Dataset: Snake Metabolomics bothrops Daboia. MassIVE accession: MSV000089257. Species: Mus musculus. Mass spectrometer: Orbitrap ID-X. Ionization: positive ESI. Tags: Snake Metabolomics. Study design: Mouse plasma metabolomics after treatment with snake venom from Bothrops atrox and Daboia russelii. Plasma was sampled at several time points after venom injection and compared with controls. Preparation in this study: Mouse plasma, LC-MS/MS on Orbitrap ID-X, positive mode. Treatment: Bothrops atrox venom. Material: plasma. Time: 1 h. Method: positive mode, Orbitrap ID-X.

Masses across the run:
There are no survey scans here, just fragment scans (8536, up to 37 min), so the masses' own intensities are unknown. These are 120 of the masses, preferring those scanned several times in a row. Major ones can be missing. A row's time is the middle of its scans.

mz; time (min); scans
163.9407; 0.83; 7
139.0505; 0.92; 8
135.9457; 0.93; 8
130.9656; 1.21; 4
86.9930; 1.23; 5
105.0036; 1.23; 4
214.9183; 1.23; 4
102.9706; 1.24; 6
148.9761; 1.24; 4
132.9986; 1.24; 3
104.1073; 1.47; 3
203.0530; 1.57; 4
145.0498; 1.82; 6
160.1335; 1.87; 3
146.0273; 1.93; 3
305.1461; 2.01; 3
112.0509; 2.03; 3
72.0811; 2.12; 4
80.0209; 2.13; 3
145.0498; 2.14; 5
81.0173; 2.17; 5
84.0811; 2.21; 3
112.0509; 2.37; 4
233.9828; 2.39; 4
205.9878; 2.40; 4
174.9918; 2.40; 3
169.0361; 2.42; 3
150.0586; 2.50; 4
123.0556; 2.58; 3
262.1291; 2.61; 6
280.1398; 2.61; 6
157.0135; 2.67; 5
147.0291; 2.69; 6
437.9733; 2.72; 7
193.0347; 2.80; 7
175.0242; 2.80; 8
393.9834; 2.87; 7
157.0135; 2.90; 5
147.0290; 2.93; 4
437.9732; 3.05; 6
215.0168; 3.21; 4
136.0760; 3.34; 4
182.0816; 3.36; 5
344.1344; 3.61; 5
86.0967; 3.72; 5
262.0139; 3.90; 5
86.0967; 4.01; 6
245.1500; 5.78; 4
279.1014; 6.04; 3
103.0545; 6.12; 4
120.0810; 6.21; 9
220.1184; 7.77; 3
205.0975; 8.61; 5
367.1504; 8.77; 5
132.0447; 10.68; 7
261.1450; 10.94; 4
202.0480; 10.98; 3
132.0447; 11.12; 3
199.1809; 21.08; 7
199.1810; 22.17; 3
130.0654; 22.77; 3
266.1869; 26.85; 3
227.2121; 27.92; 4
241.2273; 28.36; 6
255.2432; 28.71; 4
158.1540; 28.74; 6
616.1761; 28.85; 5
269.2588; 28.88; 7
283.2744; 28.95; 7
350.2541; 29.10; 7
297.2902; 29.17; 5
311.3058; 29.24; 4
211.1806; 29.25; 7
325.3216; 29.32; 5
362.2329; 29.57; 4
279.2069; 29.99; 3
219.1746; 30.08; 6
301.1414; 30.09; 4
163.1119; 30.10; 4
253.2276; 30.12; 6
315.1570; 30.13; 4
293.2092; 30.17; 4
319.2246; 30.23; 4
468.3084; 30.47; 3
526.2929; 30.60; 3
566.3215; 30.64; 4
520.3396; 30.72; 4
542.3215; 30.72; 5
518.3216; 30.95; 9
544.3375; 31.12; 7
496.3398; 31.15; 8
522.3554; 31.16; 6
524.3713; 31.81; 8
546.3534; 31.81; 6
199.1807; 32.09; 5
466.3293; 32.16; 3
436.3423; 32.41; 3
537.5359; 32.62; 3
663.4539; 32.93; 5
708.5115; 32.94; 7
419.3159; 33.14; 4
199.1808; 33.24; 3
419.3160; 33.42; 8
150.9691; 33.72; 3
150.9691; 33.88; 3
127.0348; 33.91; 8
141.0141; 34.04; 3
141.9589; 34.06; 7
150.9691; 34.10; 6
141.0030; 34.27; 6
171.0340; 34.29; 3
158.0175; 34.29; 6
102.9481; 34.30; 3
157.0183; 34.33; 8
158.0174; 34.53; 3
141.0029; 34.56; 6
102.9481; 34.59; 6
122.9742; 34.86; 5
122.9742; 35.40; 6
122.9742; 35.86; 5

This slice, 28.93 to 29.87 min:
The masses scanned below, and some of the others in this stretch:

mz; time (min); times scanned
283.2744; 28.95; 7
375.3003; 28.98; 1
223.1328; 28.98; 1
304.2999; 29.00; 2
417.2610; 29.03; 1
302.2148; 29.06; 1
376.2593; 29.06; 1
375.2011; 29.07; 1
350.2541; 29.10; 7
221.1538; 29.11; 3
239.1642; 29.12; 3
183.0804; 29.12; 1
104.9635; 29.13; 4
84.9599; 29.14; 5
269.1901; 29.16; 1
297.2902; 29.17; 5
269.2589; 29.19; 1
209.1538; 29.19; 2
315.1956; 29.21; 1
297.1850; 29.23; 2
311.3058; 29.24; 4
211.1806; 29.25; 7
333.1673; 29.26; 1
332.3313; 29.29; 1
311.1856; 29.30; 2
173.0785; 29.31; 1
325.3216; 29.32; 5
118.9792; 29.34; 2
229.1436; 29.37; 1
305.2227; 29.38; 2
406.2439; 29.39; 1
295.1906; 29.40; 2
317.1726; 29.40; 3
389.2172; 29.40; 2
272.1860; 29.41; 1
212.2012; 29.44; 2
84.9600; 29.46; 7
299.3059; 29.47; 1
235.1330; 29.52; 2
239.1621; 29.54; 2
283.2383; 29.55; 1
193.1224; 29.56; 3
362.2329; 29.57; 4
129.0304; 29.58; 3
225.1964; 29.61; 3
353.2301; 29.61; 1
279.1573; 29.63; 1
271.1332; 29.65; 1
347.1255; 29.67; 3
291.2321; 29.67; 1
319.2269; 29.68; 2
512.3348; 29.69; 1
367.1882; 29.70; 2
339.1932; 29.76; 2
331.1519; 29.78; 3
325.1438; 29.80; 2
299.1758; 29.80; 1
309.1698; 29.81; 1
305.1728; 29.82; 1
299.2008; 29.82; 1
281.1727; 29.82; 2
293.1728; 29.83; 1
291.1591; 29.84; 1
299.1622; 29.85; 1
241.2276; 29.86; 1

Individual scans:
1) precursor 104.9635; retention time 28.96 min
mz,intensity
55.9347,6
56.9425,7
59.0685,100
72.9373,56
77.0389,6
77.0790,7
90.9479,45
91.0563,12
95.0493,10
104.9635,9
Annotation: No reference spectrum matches. No confident formula. Precursor loses CH4O to 72.9373.

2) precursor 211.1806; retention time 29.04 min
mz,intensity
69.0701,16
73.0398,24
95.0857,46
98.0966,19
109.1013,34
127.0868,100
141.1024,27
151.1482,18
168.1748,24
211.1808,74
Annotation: Likely formula C12H22N2O ([M+H]+, ion C12H23N2O+). Estimated probability 0.81.
Annotated peaks:
- 211.1808 C12H23N2O+ (precursor)
- 168.1748 C11H22N+ (HNCO lost)
- 151.1482 C11H19+ (CH4N2O lost)
- 141.1024 C7H13N2O+ (C5H10 lost)
- 127.0868 C6H11N2O+ (C6H12 lost)
- 109.1013 C8H13+ (C4H10N2O lost)
- 98.0966 C6H12N+ (C6H11NO lost)
- 95.0857 C7H11+ (C5H12N2O lost)
- 73.0398 C2H5N2O+ (C10H18 lost)
- 69.0701 C5H9+ (C7H14N2O lost)

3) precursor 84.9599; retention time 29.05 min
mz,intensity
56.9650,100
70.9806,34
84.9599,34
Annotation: Likely calcium adduct ion: CaCHO2+. A better scan would help confirm this. Estimated probability 0.92.

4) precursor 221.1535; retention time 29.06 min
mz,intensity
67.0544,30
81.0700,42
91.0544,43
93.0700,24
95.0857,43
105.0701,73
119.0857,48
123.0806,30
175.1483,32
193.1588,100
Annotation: The ion is C14H21O2+. Estimated probability 1.00.
Annotated peaks:
- 193.1588 C13H21O+ (CO lost)
- 175.1483 C13H19+ (CH2O2 lost)
- 123.0806 C8H11O+ (C6H10O lost)
- 119.0857 C9H11+ (C5H10O2 lost)
- 105.0701 C8H9+ (C6H12O2 lost)
- 95.0857 C7H11+ (C7H10O2 lost)
- 93.0700 C7H9+ (C7H12O2 lost)
- 91.0544 C7H7+ (C7H14O2 lost)
- 81.0700 C6H9+ (C8H12O2 lost)
- 67.0544 C5H7+ (C9H14O2 lost)

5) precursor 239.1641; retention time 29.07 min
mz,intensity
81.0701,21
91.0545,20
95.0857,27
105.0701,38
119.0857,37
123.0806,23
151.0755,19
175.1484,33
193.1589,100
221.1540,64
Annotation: 3,4-Dimethyl-5-pentyl-2-furanpropanoic acid, C14H22O3, [M+H]+, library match (level 2). SMILES CCCCCc1oc(CCC(=O)O)c(C)c1C. Class: Fatty Acyls.
Annotated peaks:
- 221.1540 C14H21O2+ (H2O lost)
- 193.1589 C13H21O+ (CH2O2 lost)
- 175.1484 C13H19+ (CH2O2 + H2O lost)
- 151.0755 C9H11O2+ (C5H12O lost)
- 123.0806 C8H11O+ (C6H12O2 lost)
- 119.0857 C9H11+ (C5H12O3 lost)
- 105.0701 C8H9+ (C6H14O3 lost)
- 95.0857 C7H11+ (C7H12O3 lost)
- 91.0545 C7H7+ (C7H16O3 lost)
- 81.0701 C6H9+ (C8H14O3 lost)

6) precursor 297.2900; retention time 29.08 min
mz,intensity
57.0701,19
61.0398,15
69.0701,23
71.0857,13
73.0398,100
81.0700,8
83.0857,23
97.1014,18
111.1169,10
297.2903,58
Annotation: Likely formula C18H36N2O ([M+H]+, ion C18H37N2O+). Estimated probability 0.95.
Ranked candidates for C18H36N2O [M+H]+:
- [(Z)-heptadec-8-enyl]urea, CCCCCCCCC=CCCCCCCCNC(N)=O 28%
- none of these 72%
Annotated peaks:
- 297.2903 C18H37N2O+ (precursor)
- 111.1169 C8H15+ (C10H22N2O lost)
- 97.1014 C7H13+
- 83.0857 C6H11+
- 81.0700 C6H9+
- 73.0398 C2H5N2O+
- 71.0857 C5H11+
- 69.0701 C5H9+
- 57.0701 C4H9+

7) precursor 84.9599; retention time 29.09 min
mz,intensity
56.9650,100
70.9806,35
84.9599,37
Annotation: Likely calcium adduct ion: CaCHO2+. A better scan would help confirm this. Estimated probability 0.92.

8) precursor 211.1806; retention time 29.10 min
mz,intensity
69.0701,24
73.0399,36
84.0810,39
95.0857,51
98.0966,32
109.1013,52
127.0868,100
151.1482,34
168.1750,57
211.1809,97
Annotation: Likely formula C12H22N2O ([M+H]+, ion C12H23N2O+). Estimated probability 0.81.
Annotated peaks:
- 211.1809 C12H23N2O+ (precursor)
- 168.1750 C11H22N+ (HNCO lost)
- 151.1482 C11H19+ (CH4N2O lost)
- 127.0868 C6H11N2O+ (C6H12 lost)
- 109.1013 C8H13+ (C4H10N2O lost)
- 98.0966 C6H12N+ (C6H11NO lost)
- 95.0857 C7H11+ (C5H12N2O lost)
- 84.0810 C5H10N+ (C7H13NO lost)
- 73.0399 C2H5N2O+ (C10H18 lost)
- 69.0701 C5H9+ (C7H14N2O lost)

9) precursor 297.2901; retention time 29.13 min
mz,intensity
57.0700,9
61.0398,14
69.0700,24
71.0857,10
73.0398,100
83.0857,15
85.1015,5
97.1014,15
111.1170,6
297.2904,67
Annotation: Likely formula C18H36N2O ([M+H]+, ion C18H37N2O+). Estimated probability 0.97.
Ranked candidates for C18H36N2O [M+H]+:
- [(Z)-heptadec-8-enyl]urea, CCCCCCCCC=CCCCCCCCNC(N)=O 28%
- none of these 72%
Annotated peaks:
- 297.2904 C18H37N2O+ (precursor)
- 111.1170 C8H15+ (C10H22N2O lost)
- 97.1014 C7H13+
- 85.1015 C6H13+
- 83.0857 C6H11+
- 73.0398 C2H5N2O+
- 71.0857 C5H11+
- 69.0700 C5H9+
- 57.0700 C4H9+

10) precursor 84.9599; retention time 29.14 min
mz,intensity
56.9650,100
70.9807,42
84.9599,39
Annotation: Likely calcium adduct ion: CaCHO2+. A better scan would help confirm this. Estimated probability 0.92.

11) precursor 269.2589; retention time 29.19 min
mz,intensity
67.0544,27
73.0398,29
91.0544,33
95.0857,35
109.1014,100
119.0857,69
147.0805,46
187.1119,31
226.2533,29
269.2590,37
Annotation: Tentative composition C16H33N2O+. A better scan would help confirm this. Estimated probability 0.85.
Annotated peaks:
- 269.2590 C16H33N2O+ (precursor)
- 226.2533 C15H32N+ (HNCO lost)
- 119.0857 C9H11+
- 109.1014 C8H13+ (C8H20N2O lost)
- 95.0857 C7H11+ (C9H22N2O lost)
- 91.0544 C7H7+
- 73.0398 C2H5N2O+ (C14H28 lost)
- 67.0544 C5H7+

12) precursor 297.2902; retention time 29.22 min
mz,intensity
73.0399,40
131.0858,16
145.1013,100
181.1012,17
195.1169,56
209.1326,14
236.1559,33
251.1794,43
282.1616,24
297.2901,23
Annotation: [M+H]+ of C18H36N2O; a weak lead is [(Z)-heptadec-8-enyl]urea, CCCCCCCCC=CCCCCCCCNC(N)=O or something close to it.

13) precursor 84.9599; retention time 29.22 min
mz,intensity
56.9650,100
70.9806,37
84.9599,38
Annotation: Likely calcium adduct ion: CaCHO2+. Estimated probability 0.93.

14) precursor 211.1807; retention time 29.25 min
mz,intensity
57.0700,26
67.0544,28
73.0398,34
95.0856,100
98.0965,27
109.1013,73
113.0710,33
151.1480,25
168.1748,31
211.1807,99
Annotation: Likely formula C12H22N2O ([M+H]+, ion C12H23N2O+). Estimated probability 0.81.
Annotated peaks:
- 211.1807 C12H23N2O+ (precursor)
- 168.1748 C11H22N+ (HNCO lost)
- 151.1480 C11H19+ (CH4N2O lost)
- 113.0710 C5H9N2O+ (C7H14 lost)
- 109.1013 C8H13+ (C4H10N2O lost)
- 98.0965 C6H12N+ (C6H11NO lost)
- 95.0856 C7H11+ (C5H12N2O lost)
- 73.0398 C2H5N2O+ (C10H18 lost)
- 67.0544 C5H7+ (C7H16N2O lost)
- 57.0700 C4H9+ (C8H14N2O lost)

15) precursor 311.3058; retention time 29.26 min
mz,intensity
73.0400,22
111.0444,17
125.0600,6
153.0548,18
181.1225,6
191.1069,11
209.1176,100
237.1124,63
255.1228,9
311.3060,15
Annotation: The ion is C19H39N2O+. A better scan would help confirm this. Much of the strong signal is not assigned to this ion.

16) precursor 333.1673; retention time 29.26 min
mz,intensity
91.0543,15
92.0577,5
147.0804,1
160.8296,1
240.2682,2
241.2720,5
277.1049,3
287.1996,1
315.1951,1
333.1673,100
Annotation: Likely formula C17H26O5 ([M+Na]+, ion C17H26NaO5+). Another ion of the same compound would help confirm this. Estimated probability 0.84.
Annotated peaks:
- 333.1673 C17H26NaO5+ (precursor)
- 277.1049 C13H18NaO5+ (C4H8 lost)
- 147.0804 C10H11O+ (C7H15NaO4 lost)
- 91.0543 C7H7+

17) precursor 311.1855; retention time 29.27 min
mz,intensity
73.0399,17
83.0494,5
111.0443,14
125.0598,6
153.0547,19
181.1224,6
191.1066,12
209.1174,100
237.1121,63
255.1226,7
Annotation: Comes out with scan 16, and the two masses fit one molecule, C17H26O5, as [M+Na]+ there and [M+H]+ here. The ion is then C17H27O5+.
Annotated peaks:
- 255.1226 C13H19O5+ (C4H8 lost)
- 237.1121 C13H17O4+ (C4H10O lost)
- 209.1174 C12H17O3+ (C5H10O2 lost)
- 191.1066 C12H15O2+ (C5H12O3 lost)
- 181.1224 C11H17O2+ (C6H10O3 lost)
- 153.0547 C8H9O3+ (C9H18O2 lost)
- 125.0598 C7H9O2+ (C10H18O3 lost)
- 111.0443 C6H7O2+
- 83.0494 C5H7O+

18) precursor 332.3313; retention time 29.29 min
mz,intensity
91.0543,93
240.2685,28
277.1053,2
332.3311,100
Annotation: [M]+ of C23H42N; a weak lead is Benzyl-dimethyl-tetradecylammonium, CCCCCCCCCCCCCC[N+](C)(C)Cc1ccccc1 or something close to it. Estimated probability 0.68. Class: Benzene and substituted derivatives.
Annotated peaks:
- 332.3311 C23H42N+ (precursor)
- 240.2685 C16H34N+ (C7H8 lost)
- 91.0543 C7H7+

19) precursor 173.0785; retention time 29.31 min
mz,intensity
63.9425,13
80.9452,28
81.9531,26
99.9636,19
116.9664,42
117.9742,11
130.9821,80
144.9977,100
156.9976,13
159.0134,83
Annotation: Tentative composition C6H14NaO4+. Much of the strong signal is not assigned to this ion.

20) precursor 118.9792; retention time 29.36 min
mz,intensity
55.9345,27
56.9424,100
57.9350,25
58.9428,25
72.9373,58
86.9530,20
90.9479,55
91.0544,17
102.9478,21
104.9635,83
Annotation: Likely inorganic or metal-containing ion. Estimated probability 0.80.

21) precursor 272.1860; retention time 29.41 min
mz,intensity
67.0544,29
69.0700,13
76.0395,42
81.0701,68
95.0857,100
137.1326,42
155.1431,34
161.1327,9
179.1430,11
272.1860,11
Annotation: Tentatively the lipid FA 12:1;O amide of glycine (C14H25NO4, [M+H]+). Estimated probability 0.65.
Annotated peaks:
- 272.1860 C14H26NO4+ (precursor)
- 179.1430 C12H19O+ (C2H7NO3 lost)
- 161.1327 C12H17+
- 155.1431 C10H19O+ (C4H7NO3 lost)
- 137.1326 C10H17+ (C4H9NO4 lost)
- 95.0857 C7H11+ (C7H15NO4 lost)
- 81.0701 C6H9+ (C8H17NO4 lost)
- 76.0395 C2H6NO2+ (C12H20O2 lost)
- 69.0700 C5H9+
- 67.0544 C5H7+

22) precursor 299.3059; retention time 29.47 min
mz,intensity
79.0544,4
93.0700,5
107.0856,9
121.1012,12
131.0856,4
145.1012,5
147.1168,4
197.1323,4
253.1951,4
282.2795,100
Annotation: [M+H]+ of C18H38N2O; a weak lead is N-(2-aminoethyl)hexadecanamide, CCCCCCCCCCCCCCCC(=O)NCCN or something close to it. Estimated probability 0.54.
Annotated peaks:
- 282.2795 C18H36NO+ (NH3 lost)
- 147.1168 C11H15+
- 121.1012 C9H13+
- 107.0856 C8H11+
- 93.0700 C7H9+
- 79.0544 C6H7+

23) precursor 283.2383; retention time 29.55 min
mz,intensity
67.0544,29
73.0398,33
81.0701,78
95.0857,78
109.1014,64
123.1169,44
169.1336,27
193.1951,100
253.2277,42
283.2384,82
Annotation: Likely formula C16H30N2O2 ([M+H]+, ion C16H31N2O2+). Estimated probability 0.83.
Annotated peaks:
- 283.2384 C16H31N2O2+ (precursor)
- 253.2277 C15H29N2O+ (CH2O lost)
- 193.1951 C14H25+ (C2H6N2O2 lost)
- 169.1336 C9H17N2O+ (C7H14O lost)
- 123.1169 C9H15+ (C7H16N2O2 lost)
- 109.1014 C8H13+ (C8H18N2O2 lost)
- 95.0857 C7H11+ (C9H20N2O2 lost)
- 81.0701 C6H9+
- 73.0398 C2H5N2O+
- 67.0544 C5H7+

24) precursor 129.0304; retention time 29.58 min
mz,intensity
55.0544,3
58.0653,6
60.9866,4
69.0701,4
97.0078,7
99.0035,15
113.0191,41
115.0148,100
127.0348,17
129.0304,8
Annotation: Likely magnesium adduct ion: MgC6H5N2+. Estimated probability 0.94.

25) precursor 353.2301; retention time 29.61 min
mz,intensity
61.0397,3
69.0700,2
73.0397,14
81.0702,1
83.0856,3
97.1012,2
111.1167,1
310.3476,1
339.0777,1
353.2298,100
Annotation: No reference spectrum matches. No confident formula.

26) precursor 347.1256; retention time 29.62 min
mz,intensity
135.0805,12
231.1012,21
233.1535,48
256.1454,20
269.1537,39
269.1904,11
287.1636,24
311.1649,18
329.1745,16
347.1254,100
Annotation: The ion is C20H20NaO4+. Another ion of the same compound would help confirm this.

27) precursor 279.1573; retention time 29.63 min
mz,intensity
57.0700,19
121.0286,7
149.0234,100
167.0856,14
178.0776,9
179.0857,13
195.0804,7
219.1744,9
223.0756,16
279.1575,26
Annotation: Tentative composition C14H24NaO4+.

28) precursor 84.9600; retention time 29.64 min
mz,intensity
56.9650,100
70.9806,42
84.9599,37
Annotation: Likely inorganic or metal-containing ion. Estimated probability 0.80.

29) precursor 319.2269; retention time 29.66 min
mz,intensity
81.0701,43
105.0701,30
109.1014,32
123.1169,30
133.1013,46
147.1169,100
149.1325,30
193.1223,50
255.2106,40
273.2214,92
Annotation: Likely formula C20H30O3 ([M+H]+, ion C20H31O3+). Estimated probability 0.93. Class: Prenol lipids.
Ranked candidates:
- Isosteviol, CC12CCC3C(CCC4C(C)(C(=O)O)CCCC34C)(CC1=O)C2 as [M+H]+ 23%
- Steviol, C=C1CC23CCC4C(C)(C(=O)O)CCCC4(C)C2CCC1(O)C3 as [M+H]+ 15%
- C=C1CCC2C(C)(C(=O)O)CCCC2(C)C1CCC(=CCO)CO as [M+H-H2O]+ 4%
- none of these 58%
Annotated peaks:
- 273.2214 C19H29O+ (CH2O2 lost)
- 255.2106 C19H27+ (CH2O2 + H2O lost)
- 193.1223 C12H17O2+ (C8H14O lost)
- 149.1325 C11H17+ (C9H14O3 lost)
- 147.1169 C11H15+ (C9H16O3 lost)
- 133.1013 C10H13+ (C10H18O3 lost)
- 123.1169 C9H15+ (C11H16O3 lost)
- 109.1014 C8H13+
- 105.0701 C8H9+
- 81.0701 C6H9+

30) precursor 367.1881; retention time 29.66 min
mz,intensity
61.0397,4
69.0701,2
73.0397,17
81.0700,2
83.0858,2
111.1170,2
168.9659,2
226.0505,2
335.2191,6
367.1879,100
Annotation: The ion is C21H28NaO4+. Another ion of the same compound would help confirm this.

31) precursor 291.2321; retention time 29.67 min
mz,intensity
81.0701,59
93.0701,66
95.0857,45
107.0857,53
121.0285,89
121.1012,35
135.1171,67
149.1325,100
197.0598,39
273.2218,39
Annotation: Likely formula C19H30O2 ([M+H]+, ion C19H31O2+). Estimated probability 0.70.
Ranked candidates for C19H30O2 [M+H]+:
- androst-5-en-3beta,17beta-diol, CC12CCC(O)CC1=CCC1C2CCC2(C)C(O)CCC12 11%
- none of these 89%
Annotated peaks:
- 273.2218 C19H29O+ (H2O lost)
- 149.1325 C11H17+ (C8H14O2 lost)
- 135.1171 C10H15+ (C9H16O2 lost)
- 121.1012 C9H13+ (C10H18O2 lost)
- 121.0285 C7H5O2+ (C12H26 lost)
- 107.0857 C8H11+ (C11H20O2 lost)
- 95.0857 C7H11+ (C12H20O2 lost)
- 93.0701 C7H9+ (C12H22O2 lost)
- 81.0701 C6H9+

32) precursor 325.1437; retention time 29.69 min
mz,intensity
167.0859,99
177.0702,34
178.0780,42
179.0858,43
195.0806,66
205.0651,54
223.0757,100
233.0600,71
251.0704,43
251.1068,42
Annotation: The ion is C20H21O4+. Estimated probability 0.99.
Annotated peaks:
- 251.1068 C17H15O2+ (C3H6O2 lost)
- 251.0704 C16H11O3+ (C4H10O lost)
- 223.0757 C15H11O2+ (C5H10O2 lost)
- 205.0651 C15H9O+ (C5H12O3 lost)
- 195.0806 C14H11O+ (C6H10O3 lost)
- 179.0858 C14H11+ (C6H10O4 lost)
- 178.0780 C14H10+•
- 177.0702 C14H9+ (C6H12O4 lost)
- 167.0859 C13H11+ (C7H10O4 lost)

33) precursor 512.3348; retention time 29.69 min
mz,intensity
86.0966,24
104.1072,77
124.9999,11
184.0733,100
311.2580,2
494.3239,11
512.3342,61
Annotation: Tentatively the lipid LPC 16:0;O (C24H50NO8P, [M+H]+). Estimated probability 0.99.
Annotated peaks:
- 512.3342 C24H51NO8P+ (precursor)
- 494.3239 C24H49NO7P+ (H2O lost)
- 184.0733 C5H15NO4P+
- 124.9999 C2H6O4P+
- 104.1072 C5H14NO+
- 86.0966 C5H12N+

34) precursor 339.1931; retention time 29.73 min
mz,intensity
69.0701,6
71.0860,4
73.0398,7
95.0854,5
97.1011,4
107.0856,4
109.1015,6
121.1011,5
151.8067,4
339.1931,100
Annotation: Tentative composition C20H28NaO3+. A better scan would help confirm this. Estimated probability 0.69.
Annotated peaks:
- 339.1931 C20H28NaO3+ (precursor)
- 121.1011 C9H13+
- 109.1015 C8H13+
- 107.0856 C8H11+
- 97.1011 C7H13+
- 95.0854 C7H11+
- 71.0860 C5H11+
- 69.0701 C5H9+

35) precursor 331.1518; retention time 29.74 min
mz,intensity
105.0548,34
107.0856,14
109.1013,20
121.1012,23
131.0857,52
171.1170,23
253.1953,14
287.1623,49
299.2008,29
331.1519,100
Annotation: Tentative composition C17H24NaO5+. Estimated probability 0.80.
Annotated peaks:
- 331.1519 C17H24NaO5+ (precursor)
- 287.1623 C16H24NaO3+ (CO2 lost)
- 171.1170 C13H15+ (C4H9NaO5 lost)
- 131.0857 C10H11+
- 121.1012 C9H13+
- 109.1013 C8H13+
- 107.0856 C8H11+
- 105.0548 C4H9O3+

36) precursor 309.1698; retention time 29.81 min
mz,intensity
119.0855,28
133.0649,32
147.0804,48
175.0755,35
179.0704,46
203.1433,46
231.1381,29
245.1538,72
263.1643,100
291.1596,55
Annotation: The ion is C17H25O5+. Estimated probability 0.99.
Annotated peaks:
- 291.1596 C17H23O4+ (H2O lost)
- 263.1643 C16H23O3+ (CH2O2 lost)
- 245.1538 C16H21O2+ (CH2O2 + H2O lost)
- 231.1381 C15H19O2+ (C2H6O3 lost)
- 203.1433 C14H19O+ (C3H6O4 lost)
- 179.0704 C10H11O3+ (C7H14O2 lost)
- 175.0755 C11H11O2+ (C6H14O3 lost)
- 147.0804 C10H11O+ (C7H14O4 lost)
- 133.0649 C9H9O+ (C8H16O4 lost)
- 119.0855 C9H11+ (C8H14O5 lost)

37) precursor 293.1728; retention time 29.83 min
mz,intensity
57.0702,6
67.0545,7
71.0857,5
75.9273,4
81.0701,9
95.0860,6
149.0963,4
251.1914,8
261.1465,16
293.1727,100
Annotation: Tentative composition C15H26NaO4+. Estimated probability 0.72.
Annotated peaks:
- 293.1727 C15H26NaO4+ (precursor)
- 261.1465 C14H22NaO3+ (CH4O lost)
- 149.0963 C10H13O+
- 95.0860 C7H11+ (C8H15NaO4 lost)
- 81.0701 C6H9+
- 71.0857 C5H11+
- 67.0545 C5H7+
- 57.0702 C4H9+

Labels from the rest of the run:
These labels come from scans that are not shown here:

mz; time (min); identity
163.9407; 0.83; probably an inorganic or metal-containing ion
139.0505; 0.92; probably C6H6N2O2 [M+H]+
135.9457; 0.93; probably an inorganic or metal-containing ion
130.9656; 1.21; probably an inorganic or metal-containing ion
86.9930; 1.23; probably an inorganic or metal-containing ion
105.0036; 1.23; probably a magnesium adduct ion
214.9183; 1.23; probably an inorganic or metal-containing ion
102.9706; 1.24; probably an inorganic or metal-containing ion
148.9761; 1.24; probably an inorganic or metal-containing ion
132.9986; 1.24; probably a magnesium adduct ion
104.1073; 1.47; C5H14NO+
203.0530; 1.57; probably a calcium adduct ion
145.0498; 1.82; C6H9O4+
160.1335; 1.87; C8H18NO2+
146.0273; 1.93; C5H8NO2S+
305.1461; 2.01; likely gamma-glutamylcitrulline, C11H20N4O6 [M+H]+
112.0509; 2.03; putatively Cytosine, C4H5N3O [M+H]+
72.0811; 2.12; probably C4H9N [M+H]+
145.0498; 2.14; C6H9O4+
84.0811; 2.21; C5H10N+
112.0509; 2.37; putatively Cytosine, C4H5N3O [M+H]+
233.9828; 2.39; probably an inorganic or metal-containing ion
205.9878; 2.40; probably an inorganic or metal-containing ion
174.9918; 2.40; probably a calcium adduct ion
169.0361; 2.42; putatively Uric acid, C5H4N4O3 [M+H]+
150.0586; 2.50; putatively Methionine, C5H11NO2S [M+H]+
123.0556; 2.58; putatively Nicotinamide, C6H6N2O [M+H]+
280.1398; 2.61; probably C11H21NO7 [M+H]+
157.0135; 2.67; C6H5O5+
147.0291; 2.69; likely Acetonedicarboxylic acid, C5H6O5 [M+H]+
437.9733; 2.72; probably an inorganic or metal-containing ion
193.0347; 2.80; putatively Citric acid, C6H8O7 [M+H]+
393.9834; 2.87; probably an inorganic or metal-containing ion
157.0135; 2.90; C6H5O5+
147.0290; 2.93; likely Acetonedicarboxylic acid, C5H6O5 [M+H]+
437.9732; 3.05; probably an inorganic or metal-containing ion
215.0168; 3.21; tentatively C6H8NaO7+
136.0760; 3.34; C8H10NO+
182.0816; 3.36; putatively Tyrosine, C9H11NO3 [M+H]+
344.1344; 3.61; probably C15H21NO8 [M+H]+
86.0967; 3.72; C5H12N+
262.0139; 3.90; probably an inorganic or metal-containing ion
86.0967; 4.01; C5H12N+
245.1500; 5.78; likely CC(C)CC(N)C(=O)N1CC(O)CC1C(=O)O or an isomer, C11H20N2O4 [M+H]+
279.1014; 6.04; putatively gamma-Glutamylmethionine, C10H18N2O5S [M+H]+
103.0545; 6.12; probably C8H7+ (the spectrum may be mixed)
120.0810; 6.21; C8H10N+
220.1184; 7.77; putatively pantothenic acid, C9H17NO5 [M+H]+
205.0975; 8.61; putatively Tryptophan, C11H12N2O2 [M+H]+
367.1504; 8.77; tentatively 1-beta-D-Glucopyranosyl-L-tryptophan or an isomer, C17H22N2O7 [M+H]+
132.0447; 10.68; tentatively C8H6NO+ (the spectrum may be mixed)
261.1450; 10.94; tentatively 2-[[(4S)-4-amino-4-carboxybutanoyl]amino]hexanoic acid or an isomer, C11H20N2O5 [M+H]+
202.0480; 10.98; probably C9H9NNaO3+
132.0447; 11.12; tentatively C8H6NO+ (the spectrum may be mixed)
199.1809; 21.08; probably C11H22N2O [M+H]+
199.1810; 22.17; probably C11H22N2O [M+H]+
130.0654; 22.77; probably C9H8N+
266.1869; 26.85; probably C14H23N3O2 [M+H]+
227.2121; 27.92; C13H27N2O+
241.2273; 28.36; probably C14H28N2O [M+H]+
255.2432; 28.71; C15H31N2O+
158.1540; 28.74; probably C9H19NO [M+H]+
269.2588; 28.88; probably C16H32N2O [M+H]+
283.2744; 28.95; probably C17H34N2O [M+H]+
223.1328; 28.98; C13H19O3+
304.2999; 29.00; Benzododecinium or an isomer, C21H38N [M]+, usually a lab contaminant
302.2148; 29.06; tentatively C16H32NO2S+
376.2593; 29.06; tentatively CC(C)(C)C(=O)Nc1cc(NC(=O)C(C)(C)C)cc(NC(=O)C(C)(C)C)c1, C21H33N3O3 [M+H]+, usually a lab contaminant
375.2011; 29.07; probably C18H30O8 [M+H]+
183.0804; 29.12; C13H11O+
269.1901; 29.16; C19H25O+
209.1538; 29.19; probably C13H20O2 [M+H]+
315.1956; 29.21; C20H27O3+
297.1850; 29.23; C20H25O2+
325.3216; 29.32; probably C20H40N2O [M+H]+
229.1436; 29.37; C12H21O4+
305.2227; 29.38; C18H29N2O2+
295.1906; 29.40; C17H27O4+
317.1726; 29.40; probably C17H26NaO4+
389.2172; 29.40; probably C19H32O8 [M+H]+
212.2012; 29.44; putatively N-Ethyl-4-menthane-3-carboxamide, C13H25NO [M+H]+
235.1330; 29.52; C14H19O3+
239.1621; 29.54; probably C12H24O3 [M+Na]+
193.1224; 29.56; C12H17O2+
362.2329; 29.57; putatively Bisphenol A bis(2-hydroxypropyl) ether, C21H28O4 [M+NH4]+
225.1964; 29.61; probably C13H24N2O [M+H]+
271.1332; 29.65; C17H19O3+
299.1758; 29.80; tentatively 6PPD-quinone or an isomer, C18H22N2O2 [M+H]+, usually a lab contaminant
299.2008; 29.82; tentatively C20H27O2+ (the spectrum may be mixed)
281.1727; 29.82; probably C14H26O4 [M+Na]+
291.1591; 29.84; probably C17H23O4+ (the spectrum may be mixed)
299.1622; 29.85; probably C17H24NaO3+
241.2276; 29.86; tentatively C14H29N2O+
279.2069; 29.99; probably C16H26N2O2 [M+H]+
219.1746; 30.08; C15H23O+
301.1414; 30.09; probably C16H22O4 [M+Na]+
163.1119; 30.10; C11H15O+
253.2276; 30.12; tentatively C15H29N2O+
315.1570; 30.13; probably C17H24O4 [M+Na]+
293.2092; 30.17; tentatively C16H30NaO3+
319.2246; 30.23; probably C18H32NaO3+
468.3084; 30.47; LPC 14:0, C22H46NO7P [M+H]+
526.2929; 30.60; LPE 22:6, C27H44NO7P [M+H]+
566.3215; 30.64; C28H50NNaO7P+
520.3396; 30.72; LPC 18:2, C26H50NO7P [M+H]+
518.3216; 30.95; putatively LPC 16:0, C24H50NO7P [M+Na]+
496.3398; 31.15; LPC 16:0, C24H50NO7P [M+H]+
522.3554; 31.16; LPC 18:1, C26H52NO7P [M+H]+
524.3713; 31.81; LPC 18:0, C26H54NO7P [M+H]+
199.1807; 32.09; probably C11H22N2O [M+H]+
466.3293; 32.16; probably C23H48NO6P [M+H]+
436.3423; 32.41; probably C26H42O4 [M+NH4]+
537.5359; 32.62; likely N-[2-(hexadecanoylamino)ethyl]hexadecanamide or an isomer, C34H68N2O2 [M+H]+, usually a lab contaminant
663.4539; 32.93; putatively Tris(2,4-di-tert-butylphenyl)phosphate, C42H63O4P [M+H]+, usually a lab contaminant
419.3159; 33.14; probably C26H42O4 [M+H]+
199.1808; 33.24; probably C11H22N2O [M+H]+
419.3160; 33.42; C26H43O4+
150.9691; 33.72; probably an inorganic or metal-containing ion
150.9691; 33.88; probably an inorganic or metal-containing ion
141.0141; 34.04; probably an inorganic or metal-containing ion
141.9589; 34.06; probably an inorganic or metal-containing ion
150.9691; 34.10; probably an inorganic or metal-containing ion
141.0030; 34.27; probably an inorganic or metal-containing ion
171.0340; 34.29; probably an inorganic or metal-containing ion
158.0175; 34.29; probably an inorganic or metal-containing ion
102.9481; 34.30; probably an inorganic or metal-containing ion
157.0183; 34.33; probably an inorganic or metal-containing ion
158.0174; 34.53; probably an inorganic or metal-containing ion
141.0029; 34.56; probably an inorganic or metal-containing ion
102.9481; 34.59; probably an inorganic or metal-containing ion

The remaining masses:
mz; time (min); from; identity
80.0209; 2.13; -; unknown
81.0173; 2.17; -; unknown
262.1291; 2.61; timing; probably [M+H-H2O]+ of the molecule that gives 280.1398 (C11H21NO7)
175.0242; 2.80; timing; probably [M+H-H2O]+ of the molecule that gives 193.0347 (putatively Citric acid)
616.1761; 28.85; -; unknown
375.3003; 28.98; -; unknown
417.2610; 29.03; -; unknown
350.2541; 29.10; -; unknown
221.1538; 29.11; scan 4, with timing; probably [M+H-H2O]+ of the molecule that gives 239.1642 (putatively 3,4-Dimethyl-5-pentyl-2-furanpropanoic acid)
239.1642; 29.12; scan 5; putatively 3,4-Dimethyl-5-pentyl-2-furanpropanoic acid, C14H22O3 [M+H]+
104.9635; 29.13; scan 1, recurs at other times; unknown (perhaps background, or a peak's tail)
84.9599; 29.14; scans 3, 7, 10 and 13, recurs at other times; probably a calcium adduct ion (perhaps background, or a peak's tail)
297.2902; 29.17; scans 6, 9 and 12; tentatively [(Z)-heptadec-8-enyl]urea or an isomer, C18H36N2O [M+H]+
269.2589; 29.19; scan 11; tentatively C16H33N2O+
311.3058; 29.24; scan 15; probably C19H39N2O+ (the spectrum may be mixed)
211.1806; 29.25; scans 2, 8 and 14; probably C12H22N2O [M+H]+
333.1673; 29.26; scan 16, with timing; probably [M+Na]+ of the molecule that gives 311.1856 (C17H26O5)
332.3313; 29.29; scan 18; tentatively Benzyl-dimethyl-tetradecylammonium or an isomer, C23H42N [M]+, usually a lab contaminant
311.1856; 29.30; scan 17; probably C17H26O5 [M+H]+
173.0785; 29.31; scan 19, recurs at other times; tentatively C6H14NaO4+ (the spectrum may be mixed) (perhaps background, or a peak's tail)
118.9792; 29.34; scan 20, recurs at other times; probably an inorganic or metal-containing ion (perhaps background, or a peak's tail)
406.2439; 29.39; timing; probably [M+NH4]+ of the molecule that gives 389.2172 (C19H32O8)
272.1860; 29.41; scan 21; tentatively FA 12:1;O amide of glycine, C14H25NO4 [M+H]+
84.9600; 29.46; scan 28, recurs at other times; probably an inorganic or metal-containing ion (perhaps background, or a peak's tail)
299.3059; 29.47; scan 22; tentatively N-(2-aminoethyl)hexadecanamide or an isomer, C18H38N2O [M+H]+, usually a lab contaminant
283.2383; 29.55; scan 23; probably C16H30N2O2 [M+H]+
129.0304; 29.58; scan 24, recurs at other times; probably a magnesium adduct ion (perhaps background, or a peak's tail)
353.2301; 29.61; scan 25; unknown
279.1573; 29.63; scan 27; tentatively C14H24NaO4+
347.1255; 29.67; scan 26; probably C20H20NaO4+
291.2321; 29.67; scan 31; probably C19H30O2 [M+H]+
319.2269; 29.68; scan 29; probably C20H30O3 [M+H]+
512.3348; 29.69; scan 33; tentatively LPC 16:0;O, C24H50NO8P [M+H]+
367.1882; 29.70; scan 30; probably C21H28NaO4+
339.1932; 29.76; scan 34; tentatively C20H28NaO3+
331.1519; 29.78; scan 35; tentatively C17H24NaO5+
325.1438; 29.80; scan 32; C20H21O4+
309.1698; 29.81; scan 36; C17H25O5+
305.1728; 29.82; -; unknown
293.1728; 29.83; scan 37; tentatively C15H26NaO4+
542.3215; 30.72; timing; probably [M+Na]+ of the molecule that gives 520.3396 (LPC 18:2)
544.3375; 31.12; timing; probably [M+Na]+ of the molecule that gives 522.3554 (LPC 18:1)
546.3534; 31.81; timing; probably [M+Na]+ of the molecule that gives 524.3713 (LPC 18:0)
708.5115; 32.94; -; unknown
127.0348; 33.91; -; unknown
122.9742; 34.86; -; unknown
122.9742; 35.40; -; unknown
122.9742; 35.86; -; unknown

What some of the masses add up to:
- At 2.61 min, 2 masses probably come from one molecule, C11H21NO7: 280.1398 [M+H]+ and 262.1291 [M+H-H2O]+.
- At 2.80 min, 2 masses probably come from one molecule, putatively Citric acid (C6H8O7): 193.0347 [M+H]+ and 175.0242 [M+H-H2O]+.
- At 29.12 min, 2 masses probably come from one molecule, putatively 3,4-Dimethyl-5-pentyl-2-furanpropanoic acid (C14H22O3): 239.1642 [M+H]+ and 221.1538 [M+H-H2O]+.
- At 29.30 min, 2 masses probably come from one molecule, C17H26O5: 311.1856 [M+H]+ and 333.1673 [M+Na]+.
- At 29.40 min, 2 masses probably come from one molecule, C19H32O8: 389.2172 [M+H]+ and 406.2439 [M+NH4]+.
- At 30.72 min, 2 masses probably come from one molecule, LPC 18:2 (C26H50NO7P): 520.3396 [M+H]+ and 542.3215 [M+Na]+.
- At 31.16 min, 2 masses probably come from one molecule, LPC 18:1 (C26H52NO7P): 522.3554 [M+H]+ and 544.3375 [M+Na]+.
- At 31.81 min, 2 masses probably come from one molecule, LPC 18:0 (C26H54NO7P): 524.3713 [M+H]+ and 546.3534 [M+Na]+.